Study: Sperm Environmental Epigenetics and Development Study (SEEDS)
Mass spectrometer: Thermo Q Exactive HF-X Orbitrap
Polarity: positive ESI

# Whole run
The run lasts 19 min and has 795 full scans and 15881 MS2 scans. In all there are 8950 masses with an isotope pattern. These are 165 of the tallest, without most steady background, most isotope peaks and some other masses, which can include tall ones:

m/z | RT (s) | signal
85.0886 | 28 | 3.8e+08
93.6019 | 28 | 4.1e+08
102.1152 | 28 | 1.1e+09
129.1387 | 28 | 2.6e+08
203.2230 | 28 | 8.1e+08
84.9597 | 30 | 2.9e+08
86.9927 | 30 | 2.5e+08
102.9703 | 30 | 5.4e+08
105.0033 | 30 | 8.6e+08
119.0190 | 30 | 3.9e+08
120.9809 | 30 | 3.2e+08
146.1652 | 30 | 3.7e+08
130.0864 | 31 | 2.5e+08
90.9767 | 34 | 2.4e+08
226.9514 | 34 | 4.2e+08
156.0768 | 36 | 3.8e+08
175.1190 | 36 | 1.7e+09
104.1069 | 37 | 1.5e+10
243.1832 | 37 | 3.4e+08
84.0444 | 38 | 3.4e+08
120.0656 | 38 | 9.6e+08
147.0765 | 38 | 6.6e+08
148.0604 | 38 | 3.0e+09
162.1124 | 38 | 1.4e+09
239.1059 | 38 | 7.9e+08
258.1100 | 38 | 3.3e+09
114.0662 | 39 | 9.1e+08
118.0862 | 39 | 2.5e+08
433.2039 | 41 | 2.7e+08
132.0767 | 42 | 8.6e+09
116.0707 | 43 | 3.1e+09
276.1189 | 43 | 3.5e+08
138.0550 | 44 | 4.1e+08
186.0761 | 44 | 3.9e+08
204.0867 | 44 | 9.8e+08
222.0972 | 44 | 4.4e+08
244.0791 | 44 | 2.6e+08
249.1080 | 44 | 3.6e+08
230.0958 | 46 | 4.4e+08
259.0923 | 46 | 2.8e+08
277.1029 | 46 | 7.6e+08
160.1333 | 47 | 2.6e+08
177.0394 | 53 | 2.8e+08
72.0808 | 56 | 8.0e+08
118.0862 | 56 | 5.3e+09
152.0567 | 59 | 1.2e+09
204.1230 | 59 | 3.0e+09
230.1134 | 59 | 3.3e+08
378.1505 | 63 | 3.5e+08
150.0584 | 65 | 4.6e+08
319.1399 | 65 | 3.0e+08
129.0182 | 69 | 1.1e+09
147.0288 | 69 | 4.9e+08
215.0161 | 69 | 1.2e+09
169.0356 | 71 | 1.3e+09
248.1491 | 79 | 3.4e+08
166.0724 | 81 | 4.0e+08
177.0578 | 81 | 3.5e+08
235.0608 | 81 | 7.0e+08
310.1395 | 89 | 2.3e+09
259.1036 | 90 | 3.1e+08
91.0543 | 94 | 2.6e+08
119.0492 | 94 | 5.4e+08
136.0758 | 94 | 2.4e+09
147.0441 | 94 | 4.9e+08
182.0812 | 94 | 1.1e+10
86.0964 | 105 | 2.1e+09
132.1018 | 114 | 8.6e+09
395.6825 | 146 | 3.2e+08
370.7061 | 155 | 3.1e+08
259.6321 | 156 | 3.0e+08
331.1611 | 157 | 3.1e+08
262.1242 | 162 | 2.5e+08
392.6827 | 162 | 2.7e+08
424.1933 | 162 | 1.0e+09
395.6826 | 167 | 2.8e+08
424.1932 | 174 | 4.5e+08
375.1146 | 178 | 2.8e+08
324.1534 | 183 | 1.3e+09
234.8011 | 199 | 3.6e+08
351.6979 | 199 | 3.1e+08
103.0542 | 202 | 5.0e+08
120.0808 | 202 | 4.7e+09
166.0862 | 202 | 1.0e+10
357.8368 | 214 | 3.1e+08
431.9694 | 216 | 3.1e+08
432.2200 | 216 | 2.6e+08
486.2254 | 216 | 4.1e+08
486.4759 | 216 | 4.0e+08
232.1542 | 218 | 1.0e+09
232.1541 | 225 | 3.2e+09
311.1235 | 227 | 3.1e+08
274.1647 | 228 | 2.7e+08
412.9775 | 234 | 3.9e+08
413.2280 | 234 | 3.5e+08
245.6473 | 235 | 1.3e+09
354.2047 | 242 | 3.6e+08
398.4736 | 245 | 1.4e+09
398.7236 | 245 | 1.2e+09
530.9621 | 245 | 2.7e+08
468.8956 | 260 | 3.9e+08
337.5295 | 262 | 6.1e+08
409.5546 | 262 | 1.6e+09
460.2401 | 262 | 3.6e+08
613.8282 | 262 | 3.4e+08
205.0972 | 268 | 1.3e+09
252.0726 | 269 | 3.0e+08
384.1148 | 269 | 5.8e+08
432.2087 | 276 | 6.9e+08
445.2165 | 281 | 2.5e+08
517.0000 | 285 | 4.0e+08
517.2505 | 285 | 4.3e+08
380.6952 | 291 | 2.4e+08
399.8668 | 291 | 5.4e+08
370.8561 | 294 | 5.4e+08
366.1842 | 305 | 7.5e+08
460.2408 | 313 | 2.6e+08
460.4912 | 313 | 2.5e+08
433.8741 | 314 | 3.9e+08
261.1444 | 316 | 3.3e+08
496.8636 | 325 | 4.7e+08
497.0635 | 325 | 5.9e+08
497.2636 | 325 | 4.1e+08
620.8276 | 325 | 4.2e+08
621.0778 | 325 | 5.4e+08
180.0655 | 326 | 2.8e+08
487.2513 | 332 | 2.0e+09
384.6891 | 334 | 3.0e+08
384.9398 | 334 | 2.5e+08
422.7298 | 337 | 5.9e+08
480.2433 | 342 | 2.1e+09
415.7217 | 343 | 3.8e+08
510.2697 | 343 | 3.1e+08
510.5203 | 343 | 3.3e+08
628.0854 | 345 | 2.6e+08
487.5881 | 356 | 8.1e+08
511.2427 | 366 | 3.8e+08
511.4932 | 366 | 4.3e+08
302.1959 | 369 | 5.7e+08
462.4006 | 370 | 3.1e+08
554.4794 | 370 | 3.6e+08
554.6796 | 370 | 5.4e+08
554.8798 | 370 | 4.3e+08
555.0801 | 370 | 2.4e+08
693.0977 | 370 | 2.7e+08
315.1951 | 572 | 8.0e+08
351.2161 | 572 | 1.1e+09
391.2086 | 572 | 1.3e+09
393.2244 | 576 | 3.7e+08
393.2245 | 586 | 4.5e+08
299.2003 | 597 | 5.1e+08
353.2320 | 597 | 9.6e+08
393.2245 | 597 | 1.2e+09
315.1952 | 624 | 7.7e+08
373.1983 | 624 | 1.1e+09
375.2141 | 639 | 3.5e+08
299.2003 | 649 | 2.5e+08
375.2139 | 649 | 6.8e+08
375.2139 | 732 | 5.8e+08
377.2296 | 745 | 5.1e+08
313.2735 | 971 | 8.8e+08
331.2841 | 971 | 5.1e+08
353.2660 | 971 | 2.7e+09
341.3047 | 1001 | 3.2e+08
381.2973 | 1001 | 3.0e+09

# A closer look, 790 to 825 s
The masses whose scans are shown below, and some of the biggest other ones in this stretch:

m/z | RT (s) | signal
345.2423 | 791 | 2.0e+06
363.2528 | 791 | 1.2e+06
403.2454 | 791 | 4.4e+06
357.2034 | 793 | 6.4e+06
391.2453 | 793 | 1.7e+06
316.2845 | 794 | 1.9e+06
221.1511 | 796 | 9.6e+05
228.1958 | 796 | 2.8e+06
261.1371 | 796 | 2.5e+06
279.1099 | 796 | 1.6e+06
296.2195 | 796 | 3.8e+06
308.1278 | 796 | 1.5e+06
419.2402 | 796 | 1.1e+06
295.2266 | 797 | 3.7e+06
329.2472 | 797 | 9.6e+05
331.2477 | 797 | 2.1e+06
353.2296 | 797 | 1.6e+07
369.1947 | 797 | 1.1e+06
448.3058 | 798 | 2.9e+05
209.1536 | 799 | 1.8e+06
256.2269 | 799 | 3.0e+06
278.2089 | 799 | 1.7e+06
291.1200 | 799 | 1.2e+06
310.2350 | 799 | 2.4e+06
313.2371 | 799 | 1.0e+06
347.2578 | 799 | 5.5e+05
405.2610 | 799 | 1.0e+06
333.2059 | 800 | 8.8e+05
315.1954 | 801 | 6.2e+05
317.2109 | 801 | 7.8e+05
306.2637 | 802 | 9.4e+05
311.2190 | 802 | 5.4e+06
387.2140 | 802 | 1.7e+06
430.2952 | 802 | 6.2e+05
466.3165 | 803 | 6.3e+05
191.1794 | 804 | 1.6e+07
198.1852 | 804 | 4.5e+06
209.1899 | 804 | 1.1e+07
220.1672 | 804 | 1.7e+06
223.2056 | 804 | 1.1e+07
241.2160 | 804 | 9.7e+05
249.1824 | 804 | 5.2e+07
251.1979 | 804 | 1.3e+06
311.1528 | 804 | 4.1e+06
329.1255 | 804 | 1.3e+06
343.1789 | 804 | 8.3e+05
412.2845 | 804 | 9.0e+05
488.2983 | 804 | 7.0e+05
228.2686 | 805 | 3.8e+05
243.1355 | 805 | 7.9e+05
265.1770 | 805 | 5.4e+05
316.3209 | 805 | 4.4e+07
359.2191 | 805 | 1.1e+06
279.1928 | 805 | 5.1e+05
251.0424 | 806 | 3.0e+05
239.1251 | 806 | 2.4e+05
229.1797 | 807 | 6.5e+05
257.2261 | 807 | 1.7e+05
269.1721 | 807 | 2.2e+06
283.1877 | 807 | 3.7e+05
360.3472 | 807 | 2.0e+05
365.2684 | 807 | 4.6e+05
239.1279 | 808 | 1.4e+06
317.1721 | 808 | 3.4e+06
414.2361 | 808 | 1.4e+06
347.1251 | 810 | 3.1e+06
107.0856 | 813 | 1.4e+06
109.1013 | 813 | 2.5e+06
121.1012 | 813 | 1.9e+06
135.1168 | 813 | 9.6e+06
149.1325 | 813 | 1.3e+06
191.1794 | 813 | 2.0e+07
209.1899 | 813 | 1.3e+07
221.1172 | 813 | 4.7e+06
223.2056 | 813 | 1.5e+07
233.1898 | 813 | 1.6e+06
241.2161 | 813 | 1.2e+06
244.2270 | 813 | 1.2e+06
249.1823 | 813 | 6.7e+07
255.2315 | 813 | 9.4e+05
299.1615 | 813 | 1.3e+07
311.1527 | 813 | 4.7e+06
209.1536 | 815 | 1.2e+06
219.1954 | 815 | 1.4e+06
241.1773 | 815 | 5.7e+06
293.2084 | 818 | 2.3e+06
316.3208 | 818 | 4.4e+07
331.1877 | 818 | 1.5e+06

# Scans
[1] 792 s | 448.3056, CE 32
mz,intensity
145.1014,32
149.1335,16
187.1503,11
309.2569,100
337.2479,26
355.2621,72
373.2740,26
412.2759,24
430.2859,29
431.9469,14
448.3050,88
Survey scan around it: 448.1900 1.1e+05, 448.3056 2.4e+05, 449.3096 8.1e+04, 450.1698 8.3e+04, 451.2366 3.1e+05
Composition C26H42NO5+; not identified further. Confidence 1.00. Class: Steroids and steroid derivatives.
Fragment ions: 145.1014 C11H13+; 149.1335 C11H17+; 309.2569 C23H33+ loss of C3H9NO5; 355.2621 C24H35O2+ loss of C2H7NO3; 373.2740 C24H37O3+ loss of C2H5NO2; 448.3050 precursor

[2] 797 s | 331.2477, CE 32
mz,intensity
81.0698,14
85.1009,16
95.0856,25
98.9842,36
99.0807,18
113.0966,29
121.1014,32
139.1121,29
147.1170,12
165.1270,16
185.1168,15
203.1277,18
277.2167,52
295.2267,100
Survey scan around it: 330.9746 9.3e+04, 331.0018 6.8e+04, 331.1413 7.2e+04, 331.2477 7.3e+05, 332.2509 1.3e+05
Ion C18H35O5+, likely [M+H]+ of C18H34O5; structure open. Confidence 0.94.
Fragment ions: 81.0698 C6H9+; 85.1009 C6H13+; 95.0856 C7H11+; 99.0807 C6H11O+; 113.0966 C7H13O+; 121.1014 C9H13+; 139.1121 C9H15O+ loss of C9H20O4; 147.1170 C11H15+; 165.1270 C11H17O+; 185.1168 C10H17O3+ loss of C8H18O2; 203.1277 C10H19O4+ loss of C8H16O; 277.2167 C18H29O2+ loss of 3 H2O; 295.2267 C18H31O3+ loss of 2 H2O

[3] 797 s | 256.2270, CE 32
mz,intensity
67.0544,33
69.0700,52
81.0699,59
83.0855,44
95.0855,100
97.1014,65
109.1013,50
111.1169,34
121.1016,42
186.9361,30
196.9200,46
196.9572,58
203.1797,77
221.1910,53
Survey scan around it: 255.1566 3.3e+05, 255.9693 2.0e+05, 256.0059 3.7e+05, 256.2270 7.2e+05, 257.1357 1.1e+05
Composition C15H30NO2+; not identified further. Confidence 0.99.
Fragment ions: 67.0544 C5H7+ loss of C10H23NO2; 69.0700 C5H9+ loss of C10H21NO2; 81.0699 C6H9+ loss of C9H21NO2; 83.0855 C6H11+ loss of C9H19NO2; 95.0855 C7H11+ loss of C8H19NO2; 97.1014 C7H13+ loss of C8H17NO2; 109.1013 C8H13+ loss of C7H17NO2; 111.1169 C8H15+ loss of C7H15NO2; 121.1016 C9H13+; 203.1797 C15H23+ loss of 2 H2O + NH3; 221.1910 C15H25O+ loss of H2O + NH3

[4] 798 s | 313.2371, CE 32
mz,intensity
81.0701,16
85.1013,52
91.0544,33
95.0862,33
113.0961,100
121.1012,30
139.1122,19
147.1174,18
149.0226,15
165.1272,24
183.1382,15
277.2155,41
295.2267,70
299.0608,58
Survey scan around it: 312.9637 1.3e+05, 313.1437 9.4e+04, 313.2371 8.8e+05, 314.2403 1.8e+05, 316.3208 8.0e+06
Appears at about the same time as scan 2, and together they fit one molecule, C18H34O5, as [M+H]+ there and [M+H-H2O]+ here. So this ion is probably C18H33O4+.
Fragment ions: 81.0701 C6H9+; 85.1013 C6H13+; 91.0544 C7H7+; 95.0862 C7H11+; 113.0961 C7H13O+; 121.1012 C9H13+ loss of C9H20O4; 139.1122 C9H15O+ loss of C9H18O3; 147.1174 C11H15+; 165.1272 C11H17O+ loss of C7H16O3; 183.1382 C11H19O2+ loss of C7H14O2; 277.2155 C18H29O2+ loss of 2 H2O; 295.2267 C18H31O3+ loss of H2O

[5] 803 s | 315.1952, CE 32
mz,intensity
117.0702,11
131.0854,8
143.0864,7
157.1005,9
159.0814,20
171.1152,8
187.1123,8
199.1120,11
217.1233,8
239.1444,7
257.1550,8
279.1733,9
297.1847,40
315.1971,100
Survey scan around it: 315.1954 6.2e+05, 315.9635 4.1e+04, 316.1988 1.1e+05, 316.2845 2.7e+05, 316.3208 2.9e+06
Composition C20H27O3+; not identified further. Confidence 1.00.
Chance of each structure for C20H28O4 [M+H-H2O]+: PGB3 (LMFA03010141), CCC=CCC(O)C=CC1=C(CC=CCCCC(=O)O)C(=O)CC1 0.15; something else 0.85
Fragment ions: 117.0702 C9H9+ loss of C11H18O3; 131.0854 C10H11+ loss of C10H16O3; 143.0864 C11H11+ loss of C9H16O3; 157.1005 C12H13+ loss of C8H14O3; 159.0814 C11H11O+ loss of C9H16O2; 187.1123 C13H15O+ loss of C7H12O2; 199.1120 C14H15O+ loss of C6H12O2; 217.1233 C14H17O2+ loss of C6H10O; 297.1847 C20H25O2+ loss of H2O; 315.1971 precursor

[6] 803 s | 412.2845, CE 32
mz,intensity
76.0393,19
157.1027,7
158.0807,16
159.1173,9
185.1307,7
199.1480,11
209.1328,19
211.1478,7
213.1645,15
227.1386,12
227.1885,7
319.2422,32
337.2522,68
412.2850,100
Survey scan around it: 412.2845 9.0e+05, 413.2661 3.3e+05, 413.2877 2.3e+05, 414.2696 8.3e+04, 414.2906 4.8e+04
Composition C26H38NO3+; not identified further. Confidence 0.99. Class: Steroids and steroid derivatives. Possibly formed in the source.
Fragment ions: 76.0393 C2H6NO2+; 158.0807 C7H12NO3+; 159.1173 C12H15+; 199.1480 C15H19+; 209.1328 C16H17+; 211.1478 C16H19+; 213.1645 C16H21+ loss of C10H17NO3; 319.2422 C24H31+ loss of C2H7NO3; 337.2522 C24H33O+ loss of C2H5NO2; 412.2850 precursor

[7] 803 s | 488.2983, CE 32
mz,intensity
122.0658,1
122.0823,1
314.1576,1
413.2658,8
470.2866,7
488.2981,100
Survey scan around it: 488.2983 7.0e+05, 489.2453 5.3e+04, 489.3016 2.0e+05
[M+Na]+ of C26H43NO6: glycocholic acid, CC(CCC(=O)NCC(=O)O)C1CCC2C3C(O)CC4CC(O)CCC4(C)C3CC(O)C12C, or an isomer much like it. Confidence 0.97. Class: Steroids and steroid derivatives.
Chance of each structure for C26H43NO6 [M+Na]+: glycocholic acid, CC(CCC(=O)NCC(=O)O)C1CCC2C3C(O)CC4CC(O)CCC4(C)C3CC(O)C12C 0.36; glycohyocholic acid, CC(CCC(=O)NCC(=O)O)C1CCC2C3C(O)C(O)C4CC(O)CCC4(C)C3CCC12C 0.08; CC(CCC(=O)NCC(=O)O)C1CCC2C3CC(O)C4CC(O)CCC4(C)C3CC(O)C12C 0.07; CC(CCC(=O)NCC(=O)O)C1CCC2C3(O)CCC4CC(O)CCC4(C)C3CC(O)C12C 0.05; something else 0.44
Fragment ions: 314.1576 C13H25NNaO6+ loss of C13H18; 413.2658 C24H38NaO4+ loss of C2H5NO2; 470.2866 C26H41NNaO5+ loss of H2O; 488.2981 precursor

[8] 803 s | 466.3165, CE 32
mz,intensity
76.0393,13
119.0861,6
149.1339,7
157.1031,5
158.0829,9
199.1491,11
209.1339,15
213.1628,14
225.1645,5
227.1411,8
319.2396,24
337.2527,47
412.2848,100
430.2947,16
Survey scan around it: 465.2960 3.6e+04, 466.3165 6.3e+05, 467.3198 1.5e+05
Putatively glycocholic acid (C26H43NO6, [M+H]+): OC(=O)CNC(=O)CCC(C)C1CCC2C3C(O)CC4CC(O)CCC4(C)C3CC(O)C12C. Belongs to Steroids and steroid derivatives.
Fragment ions: 76.0393 C2H6NO2+; 199.1491 C15H19+; 337.2527 C24H33O+; 412.2848 C26H38NO3+ loss of 3 H2O; 430.2947 C26H40NO4+ loss of 2 H2O

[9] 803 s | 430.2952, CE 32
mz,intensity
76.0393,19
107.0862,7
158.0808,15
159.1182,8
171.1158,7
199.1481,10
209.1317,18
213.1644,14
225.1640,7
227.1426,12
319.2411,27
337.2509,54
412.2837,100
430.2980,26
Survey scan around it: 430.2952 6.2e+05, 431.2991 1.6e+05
Composition C26H40NO4+; not identified further. Confidence 1.00. Class: Steroids and steroid derivatives.
Fragment ions: 76.0393 C2H6NO2+; 107.0862 C8H11+; 158.0808 C7H12NO3+; 199.1481 C15H19+; 209.1317 C16H17+; 213.1644 C16H21+; 225.1640 C17H21+; 227.1426 C16H19O+; 319.2411 C24H31+; 412.2837 C26H38NO3+ loss of H2O; 430.2980 precursor

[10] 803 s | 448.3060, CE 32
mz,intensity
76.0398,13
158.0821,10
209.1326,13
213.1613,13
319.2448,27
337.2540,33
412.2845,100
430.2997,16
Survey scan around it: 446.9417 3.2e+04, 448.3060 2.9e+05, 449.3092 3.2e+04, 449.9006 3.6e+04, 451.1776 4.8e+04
[M+H-H2O]+, C26H43NO6, CC(CCC(=O)NCC(=O)O)C1CCC2C3C(O)CC4CC(O)CCC4(C)C3CC(O)C12C, glycocholic acid [level 2]. Compound class: Steroids and steroid derivatives.
Fragment ions: 76.0398 C2H6NO2+; 158.0821 C7H12NO3+ from *C(C)CCC(=O)NCC(=O)O; 209.1326 C16H17+; 337.2540 C24H33O+; 412.2845 C26H38NO3+ loss of 2 H2O

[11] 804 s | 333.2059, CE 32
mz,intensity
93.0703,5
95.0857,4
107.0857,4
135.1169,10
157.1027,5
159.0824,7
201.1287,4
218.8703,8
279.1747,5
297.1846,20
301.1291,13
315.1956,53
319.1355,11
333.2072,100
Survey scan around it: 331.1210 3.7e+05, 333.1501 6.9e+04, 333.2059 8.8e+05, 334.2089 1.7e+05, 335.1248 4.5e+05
Composition C20H29O4+; not identified further. Confidence 0.99.
Fragment ions: 93.0703 C7H9+; 95.0857 C7H11+; 107.0857 C8H11+; 135.1169 C10H15+ loss of C10H14O4; 279.1747 C20H23O+ loss of 3 H2O; 297.1846 C20H25O2+ loss of 2 H2O; 315.1956 C20H27O3+ loss of H2O; 333.2072 precursor

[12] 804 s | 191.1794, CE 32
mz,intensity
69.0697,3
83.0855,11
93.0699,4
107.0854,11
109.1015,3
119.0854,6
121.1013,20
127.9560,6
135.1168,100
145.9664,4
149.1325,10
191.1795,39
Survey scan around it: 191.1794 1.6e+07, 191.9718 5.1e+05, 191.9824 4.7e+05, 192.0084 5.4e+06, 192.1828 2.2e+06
Composition C14H23+; not identified further. Confidence 1.00.
Fragment ions: 83.0855 C6H11+ loss of C8H12; 107.0854 C8H11+ loss of C6H12; 119.0854 C9H11+ loss of C5H12; 121.1013 C9H13+ loss of C5H10; 135.1168 C10H15+ loss of C4H8; 149.1325 C11H17+ loss of C3H6; 191.1795 precursor

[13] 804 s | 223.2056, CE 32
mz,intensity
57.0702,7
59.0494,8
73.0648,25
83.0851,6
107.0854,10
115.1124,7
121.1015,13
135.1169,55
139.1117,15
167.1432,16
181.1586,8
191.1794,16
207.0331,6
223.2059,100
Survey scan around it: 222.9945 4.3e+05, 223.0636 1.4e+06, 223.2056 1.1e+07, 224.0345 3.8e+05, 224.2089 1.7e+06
Composition C15H27O+; not identified further. Confidence 1.00.
Fragment ions: 57.0702 C4H9+ loss of C11H18O; 59.0494 C3H7O+ loss of C12H20; 73.0648 C4H9O+ loss of C11H18; 83.0851 C6H11+ loss of C9H16O; 107.0854 C8H11+ loss of C7H16O; 115.1124 C7H15O+ loss of C8H12; 121.1015 C9H13+ loss of C6H14O; 135.1169 C10H15+ loss of C5H12O; 139.1117 C9H15O+ loss of C6H12; 167.1432 C11H19O+ loss of C4H8; 181.1586 C12H21O+ loss of C3H6; 191.1794 C14H23+ loss of CH4O; 223.2059 precursor

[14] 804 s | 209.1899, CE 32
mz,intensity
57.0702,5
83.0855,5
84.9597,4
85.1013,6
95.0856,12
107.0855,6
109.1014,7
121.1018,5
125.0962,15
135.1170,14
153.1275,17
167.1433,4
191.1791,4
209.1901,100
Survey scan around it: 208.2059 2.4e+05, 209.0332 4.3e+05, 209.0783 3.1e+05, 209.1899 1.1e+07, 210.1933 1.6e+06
Composition C14H25O+; not identified further. Confidence 1.00.
Fragment ions: 57.0702 C4H9+ loss of C10H16O; 83.0855 C6H11+ loss of C8H14O; 85.1013 C6H13+ loss of C8H12O; 95.0856 C7H11+ loss of C7H14O; 107.0855 C8H11+ loss of C6H14O; 109.1014 C8H13+ loss of C6H12O; 121.1018 C9H13+ loss of C5H12O; 125.0962 C8H13O+ loss of C6H12; 135.1170 C10H15+ loss of C4H10O; 153.1275 C10H17O+ loss of C4H8; 167.1433 C11H19O+ loss of C3H6; 191.1791 C14H23+ loss of H2O; 209.1901 precursor

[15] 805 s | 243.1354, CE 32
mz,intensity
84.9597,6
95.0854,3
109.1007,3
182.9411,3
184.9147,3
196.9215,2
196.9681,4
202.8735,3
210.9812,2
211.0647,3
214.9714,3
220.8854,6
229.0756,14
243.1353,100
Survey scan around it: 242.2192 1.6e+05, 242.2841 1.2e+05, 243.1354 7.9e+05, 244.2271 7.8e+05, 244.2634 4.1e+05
Fragments with one fitting formula: 109.1007 C8H13+, 95.0854 C7H11+.

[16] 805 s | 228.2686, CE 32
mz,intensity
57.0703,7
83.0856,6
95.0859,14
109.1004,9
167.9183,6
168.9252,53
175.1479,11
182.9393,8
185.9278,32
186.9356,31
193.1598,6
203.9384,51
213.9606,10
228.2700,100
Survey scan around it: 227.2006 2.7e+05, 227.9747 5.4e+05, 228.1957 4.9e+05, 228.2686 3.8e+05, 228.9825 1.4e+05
Best ion formula, uncertain: C15H34N+. The call may need more than this one scan. Some main peaks are unassigned, so the spectrum may be mixed. The spectrum may be mixed.

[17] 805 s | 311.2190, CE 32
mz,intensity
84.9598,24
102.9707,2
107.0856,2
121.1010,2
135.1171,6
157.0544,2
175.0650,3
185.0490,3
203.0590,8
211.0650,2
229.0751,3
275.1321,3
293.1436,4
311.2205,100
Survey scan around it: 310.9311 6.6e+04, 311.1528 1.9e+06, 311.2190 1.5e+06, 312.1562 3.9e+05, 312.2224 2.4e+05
Fragments with one fitting formula: 107.0856 C8H11+. The spectrum may be mixed.

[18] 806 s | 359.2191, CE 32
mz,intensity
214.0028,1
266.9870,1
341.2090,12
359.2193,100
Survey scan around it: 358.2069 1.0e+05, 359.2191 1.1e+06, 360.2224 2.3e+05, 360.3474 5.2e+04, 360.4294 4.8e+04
Composition C20H32NaO4+; not identified further. Confidence 0.98.
Fragment ions: 341.2090 C20H30NaO3+ loss of H2O; 359.2193 precursor

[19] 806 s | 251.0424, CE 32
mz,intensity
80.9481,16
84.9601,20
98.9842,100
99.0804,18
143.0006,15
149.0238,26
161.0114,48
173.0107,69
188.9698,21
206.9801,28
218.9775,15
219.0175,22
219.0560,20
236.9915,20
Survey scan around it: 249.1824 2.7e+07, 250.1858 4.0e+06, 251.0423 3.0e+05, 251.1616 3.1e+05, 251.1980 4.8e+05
Reads as metal adduct ion. Confidence 0.53. The spectrum may be mixed.

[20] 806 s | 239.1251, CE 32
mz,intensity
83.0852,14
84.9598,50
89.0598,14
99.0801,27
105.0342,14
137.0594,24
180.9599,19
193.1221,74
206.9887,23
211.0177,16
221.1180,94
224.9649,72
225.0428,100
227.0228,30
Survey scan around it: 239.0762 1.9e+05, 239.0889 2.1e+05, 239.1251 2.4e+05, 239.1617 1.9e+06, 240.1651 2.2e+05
Reads as metal adduct ion. This scan alone may not settle the call. Confidence 0.91. The spectrum may be mixed.

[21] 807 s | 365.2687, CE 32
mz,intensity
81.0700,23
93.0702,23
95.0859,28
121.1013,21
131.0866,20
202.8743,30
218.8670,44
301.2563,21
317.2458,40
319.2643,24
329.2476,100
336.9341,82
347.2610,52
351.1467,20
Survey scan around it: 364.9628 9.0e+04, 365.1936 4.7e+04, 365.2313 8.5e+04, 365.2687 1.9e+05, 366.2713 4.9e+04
Composition C22H37O4+; not identified further. The spectrum may be mixed.

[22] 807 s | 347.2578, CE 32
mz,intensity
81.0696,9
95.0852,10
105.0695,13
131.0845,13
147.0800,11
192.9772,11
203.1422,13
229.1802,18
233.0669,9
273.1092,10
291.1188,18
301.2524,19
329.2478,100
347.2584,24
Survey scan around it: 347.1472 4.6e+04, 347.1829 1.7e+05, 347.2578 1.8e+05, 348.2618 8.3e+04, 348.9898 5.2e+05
Composition C22H35O3+; not identified further. Confidence 0.99.
Chance of each structure for C22H34O3 [M+H]+: CCC1(O)CCCC2C3CCC4CC(=O)CCC4(C)C3C(=O)CC21C 0.09; CC(=O)C1CCC2C3CCC4CC(C)(O)CCC4(C)C3C(=O)CC12C 0.09; CC(=O)C1CCC2C3CC(C)C4(O)CC(=O)CCC4(C)C3CCC12C 0.06; something else 0.76
Fragment ions: 81.0696 C6H9+; 95.0852 C7H11+; 105.0695 C8H9+; 147.0800 C10H11O+; 203.1422 C14H19O+ loss of C8H16O2; 229.1802 C13H25O3+ loss of C9H10; 301.2524 C21H33O+ loss of CH2O2; 329.2478 C22H33O2+ loss of H2O; 347.2584 precursor

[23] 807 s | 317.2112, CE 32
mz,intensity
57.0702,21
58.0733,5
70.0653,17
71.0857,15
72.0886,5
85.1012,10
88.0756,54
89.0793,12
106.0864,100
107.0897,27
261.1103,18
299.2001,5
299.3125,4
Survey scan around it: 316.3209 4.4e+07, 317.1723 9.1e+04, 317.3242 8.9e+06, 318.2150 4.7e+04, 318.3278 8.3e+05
Fragments with one fitting formula: 106.0864 C4H12NO2+, 88.0756 C4H10NO+, 85.1012 C6H13+, 71.0857 C5H11+, 70.0653 C4H8N+, 57.0702 C4H9+. The spectrum may be mixed.

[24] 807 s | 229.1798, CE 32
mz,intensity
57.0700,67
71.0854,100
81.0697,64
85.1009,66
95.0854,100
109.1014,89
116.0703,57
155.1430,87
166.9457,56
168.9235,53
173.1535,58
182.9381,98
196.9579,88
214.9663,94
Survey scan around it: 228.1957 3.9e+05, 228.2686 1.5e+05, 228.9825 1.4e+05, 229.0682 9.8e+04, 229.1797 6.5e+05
Fragments with one fitting formula: 173.1535 C10H21O2+, 155.1430 C10H19O+, 109.1014 C8H13+, 95.0854 C7H11+, 85.1009 C6H13+, 81.0697 C6H9+, 71.0854 C5H11+, 57.0700 C4H9+.

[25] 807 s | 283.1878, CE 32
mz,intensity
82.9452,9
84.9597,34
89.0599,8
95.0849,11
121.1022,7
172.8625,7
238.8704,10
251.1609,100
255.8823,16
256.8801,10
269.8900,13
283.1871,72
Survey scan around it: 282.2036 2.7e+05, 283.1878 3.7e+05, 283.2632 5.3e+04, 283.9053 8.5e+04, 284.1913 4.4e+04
Precursor loses CH4O to 251.1609. Fragments with one fitting formula: 89.0599 C4H9O2+.

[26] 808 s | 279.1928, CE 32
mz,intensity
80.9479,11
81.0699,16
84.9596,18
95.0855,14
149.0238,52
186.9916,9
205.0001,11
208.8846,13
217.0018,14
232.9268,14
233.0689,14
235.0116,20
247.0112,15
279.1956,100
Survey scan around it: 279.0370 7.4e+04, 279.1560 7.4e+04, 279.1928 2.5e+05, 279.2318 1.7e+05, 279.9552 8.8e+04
Fragments with one fitting formula: 95.0855 C7H11+, 81.0699 C6H9+. The spectrum may be mixed.

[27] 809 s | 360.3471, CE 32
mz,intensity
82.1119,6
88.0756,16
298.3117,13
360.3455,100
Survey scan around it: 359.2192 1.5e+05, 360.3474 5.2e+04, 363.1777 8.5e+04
Composition C21H46NO3+; not identified further. Confidence 0.94.
Chance of each structure for C21H46NO3 [M]+: bis(2-hydroxyethyl)-(2-hydroxyhexadecyl)-methylazanium, CCCCCCCCCCCCCCC(O)C[N+](C)(CCO)CCO 0.25; something else 0.75
Fragment ions: 88.0756 C4H10NO+; 298.3117 C19H40NO+ loss of C2H6O2; 360.3455 precursor

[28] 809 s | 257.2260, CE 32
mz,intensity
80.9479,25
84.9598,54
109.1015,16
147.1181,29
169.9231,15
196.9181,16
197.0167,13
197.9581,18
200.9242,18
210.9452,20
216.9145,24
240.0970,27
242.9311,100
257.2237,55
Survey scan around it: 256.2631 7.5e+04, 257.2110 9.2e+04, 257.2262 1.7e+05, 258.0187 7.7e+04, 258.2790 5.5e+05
Fragments with one fitting formula: 109.1015 C8H13+. The spectrum may be mixed.

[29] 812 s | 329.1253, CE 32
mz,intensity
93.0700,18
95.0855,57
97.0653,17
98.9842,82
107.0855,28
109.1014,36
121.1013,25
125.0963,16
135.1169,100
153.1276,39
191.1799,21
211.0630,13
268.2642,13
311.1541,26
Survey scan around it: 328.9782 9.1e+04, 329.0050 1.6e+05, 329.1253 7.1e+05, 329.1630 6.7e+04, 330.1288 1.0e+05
Fragments with one fitting formula: 153.1276 C10H17O+, 135.1169 C10H15+, 125.0963 C8H13O+, 121.1013 C9H13+, 109.1014 C8H13+, 107.0855 C8H11+, 97.0653 C6H9O+, 95.0855 C7H11+, 93.0700 C7H9+.

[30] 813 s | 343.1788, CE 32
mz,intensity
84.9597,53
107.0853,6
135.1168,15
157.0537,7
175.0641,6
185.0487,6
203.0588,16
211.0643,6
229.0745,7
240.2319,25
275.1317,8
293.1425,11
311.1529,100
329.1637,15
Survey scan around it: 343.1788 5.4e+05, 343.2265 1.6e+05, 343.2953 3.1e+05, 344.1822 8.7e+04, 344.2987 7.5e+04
Precursor loses CH4O to 311.1529. Fragments with one fitting formula: 135.1168 C10H15+, 107.0853 C8H11+. The spectrum may be mixed.

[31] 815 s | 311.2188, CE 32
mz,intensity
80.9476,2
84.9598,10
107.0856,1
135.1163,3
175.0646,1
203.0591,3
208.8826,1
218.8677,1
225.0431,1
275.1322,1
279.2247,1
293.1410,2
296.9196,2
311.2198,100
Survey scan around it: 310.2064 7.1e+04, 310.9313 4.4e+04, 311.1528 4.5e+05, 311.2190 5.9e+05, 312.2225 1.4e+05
Fragments with one fitting formula: 107.0856 C8H11+.

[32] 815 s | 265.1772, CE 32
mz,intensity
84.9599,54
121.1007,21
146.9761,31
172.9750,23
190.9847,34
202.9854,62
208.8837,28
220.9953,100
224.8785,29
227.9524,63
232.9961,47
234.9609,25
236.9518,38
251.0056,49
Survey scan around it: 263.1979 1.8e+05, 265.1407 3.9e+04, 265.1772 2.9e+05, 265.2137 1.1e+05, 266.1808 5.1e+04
No confident match or formula.

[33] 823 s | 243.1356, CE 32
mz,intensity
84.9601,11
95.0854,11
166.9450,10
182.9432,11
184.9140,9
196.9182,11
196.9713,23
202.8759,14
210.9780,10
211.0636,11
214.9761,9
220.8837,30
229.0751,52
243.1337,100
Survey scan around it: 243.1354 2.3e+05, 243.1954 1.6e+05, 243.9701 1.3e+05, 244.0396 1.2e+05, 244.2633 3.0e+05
Fragments with one fitting formula: 95.0854 C7H11+. The spectrum may be mixed.

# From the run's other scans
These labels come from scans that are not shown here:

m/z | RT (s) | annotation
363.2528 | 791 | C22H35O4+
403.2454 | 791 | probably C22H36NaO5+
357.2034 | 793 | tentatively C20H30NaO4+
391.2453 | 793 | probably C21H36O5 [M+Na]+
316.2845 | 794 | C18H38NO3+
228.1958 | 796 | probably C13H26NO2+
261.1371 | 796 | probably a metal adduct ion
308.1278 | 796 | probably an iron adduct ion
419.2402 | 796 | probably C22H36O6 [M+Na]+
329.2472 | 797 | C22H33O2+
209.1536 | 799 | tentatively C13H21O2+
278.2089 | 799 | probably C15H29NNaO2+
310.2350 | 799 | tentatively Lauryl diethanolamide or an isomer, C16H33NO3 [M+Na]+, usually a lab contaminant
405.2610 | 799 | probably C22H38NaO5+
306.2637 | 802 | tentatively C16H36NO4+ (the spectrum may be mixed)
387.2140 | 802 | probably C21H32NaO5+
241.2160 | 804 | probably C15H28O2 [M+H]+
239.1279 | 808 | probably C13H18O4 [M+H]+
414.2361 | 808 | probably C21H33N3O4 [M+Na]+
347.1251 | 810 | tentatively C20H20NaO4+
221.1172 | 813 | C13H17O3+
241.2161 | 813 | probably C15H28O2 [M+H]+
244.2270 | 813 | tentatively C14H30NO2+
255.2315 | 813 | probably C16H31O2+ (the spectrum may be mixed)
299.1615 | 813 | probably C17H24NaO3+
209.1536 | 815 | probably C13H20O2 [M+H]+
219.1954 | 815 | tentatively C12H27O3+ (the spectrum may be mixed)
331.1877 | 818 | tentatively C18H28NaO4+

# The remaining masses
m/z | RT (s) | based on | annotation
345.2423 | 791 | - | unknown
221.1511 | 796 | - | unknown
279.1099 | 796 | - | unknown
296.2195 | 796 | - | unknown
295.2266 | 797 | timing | probably [M+H-2H2O]+ of the molecule that gives 331.2477 (C18H34O5)
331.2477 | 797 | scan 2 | probably C18H34O5 [M+H]+
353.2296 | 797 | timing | probably [M+Na]+ of the molecule that gives 331.2477 (C18H34O5)
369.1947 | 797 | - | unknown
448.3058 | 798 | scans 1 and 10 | putatively glycocholic acid, C26H43NO6 [M+H-H2O]+
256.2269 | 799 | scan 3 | C15H30NO2+
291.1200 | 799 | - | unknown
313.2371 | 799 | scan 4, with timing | probably [M+H-H2O]+ of the molecule that gives 331.2477 (C18H34O5)
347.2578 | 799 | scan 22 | C22H35O3+
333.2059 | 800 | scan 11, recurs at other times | C20H29O4+ (perhaps background, or a peak's tail)
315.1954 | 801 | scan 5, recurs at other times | C20H27O3+ (perhaps background, or a peak's tail)
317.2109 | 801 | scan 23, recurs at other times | unknown (perhaps background, or a peak's tail)
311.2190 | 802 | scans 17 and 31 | unknown
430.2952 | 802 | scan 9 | C26H40NO4+
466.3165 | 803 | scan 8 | putatively glycocholic acid, C26H43NO6 [M+H]+
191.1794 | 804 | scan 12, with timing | C14H23+, probably an in-source fragment of the molecule that gives 209.1899 (C14H25O+)
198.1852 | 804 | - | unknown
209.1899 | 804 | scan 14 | C14H25O+
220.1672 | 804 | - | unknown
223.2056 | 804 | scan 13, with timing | probably [M+H-H2O]+ of the molecule that gives 241.2160 (C15H28O2)
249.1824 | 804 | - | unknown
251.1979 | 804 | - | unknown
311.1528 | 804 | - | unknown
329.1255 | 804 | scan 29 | unknown
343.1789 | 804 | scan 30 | unknown
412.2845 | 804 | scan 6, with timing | C26H38NO3+, probably an in-source fragment of the molecule that gives 430.2952 (C26H40NO4+)
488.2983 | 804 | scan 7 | glycocholic acid or an isomer, C26H43NO6 [M+Na]+
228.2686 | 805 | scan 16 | tentatively C15H34N+ (the spectrum may be mixed)
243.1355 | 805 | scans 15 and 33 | unknown
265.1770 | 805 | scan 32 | unknown
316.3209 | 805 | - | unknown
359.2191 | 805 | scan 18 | C20H32NaO4+
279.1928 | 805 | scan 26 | unknown
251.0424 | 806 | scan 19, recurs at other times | probably a metal adduct ion (perhaps background, or a peak's tail)
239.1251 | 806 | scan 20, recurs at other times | probably a metal adduct ion (perhaps background, or a peak's tail)
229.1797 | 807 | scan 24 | unknown
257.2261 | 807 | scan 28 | unknown
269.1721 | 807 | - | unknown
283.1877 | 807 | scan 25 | unknown
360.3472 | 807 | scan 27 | C21H46NO3+
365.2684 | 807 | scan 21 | probably C22H37O4+ (the spectrum may be mixed)
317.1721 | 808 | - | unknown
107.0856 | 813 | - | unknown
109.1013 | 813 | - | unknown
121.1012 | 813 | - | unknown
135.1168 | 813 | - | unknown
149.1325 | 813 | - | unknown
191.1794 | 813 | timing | probably [M+H-2H2O]+ of the molecule that gives 244.2270 (tentatively C14H26O2)
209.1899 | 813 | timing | probably [M+H-H2O]+ of the molecule that gives 244.2270 (tentatively C14H26O2)
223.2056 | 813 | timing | probably [M+H-H2O]+ of the molecule that gives 241.2161 (C15H28O2)
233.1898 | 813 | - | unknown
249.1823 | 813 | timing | probably [M+Na]+ of the molecule that gives 244.2270 (tentatively C14H26O2)
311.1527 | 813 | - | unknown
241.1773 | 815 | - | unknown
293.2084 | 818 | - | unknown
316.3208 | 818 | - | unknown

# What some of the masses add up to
- At 797 s, 4 masses probably come from one molecule, C18H34O5: 331.2477 [M+H]+, 353.2296 [M+Na]+, 313.2371 [M+H-H2O]+ and 295.2266 [M+H-2H2O]+.
- At 804 s, 2 masses probably come from one molecule, C15H28O2: 241.2160 [M+H]+ and 223.2056 [M+H-H2O]+.
- At 813 s, 2 masses probably come from one molecule, C15H28O2: 241.2161 [M+H]+ and 223.2056 [M+H-H2O]+.
- At 813 s, 4 masses probably come from one molecule, C14H26O2: 244.2270 [M+NH4]+, 249.1823 [M+Na]+, 209.1899 [M+H-H2O]+ and 191.1794 [M+H-2H2O]+.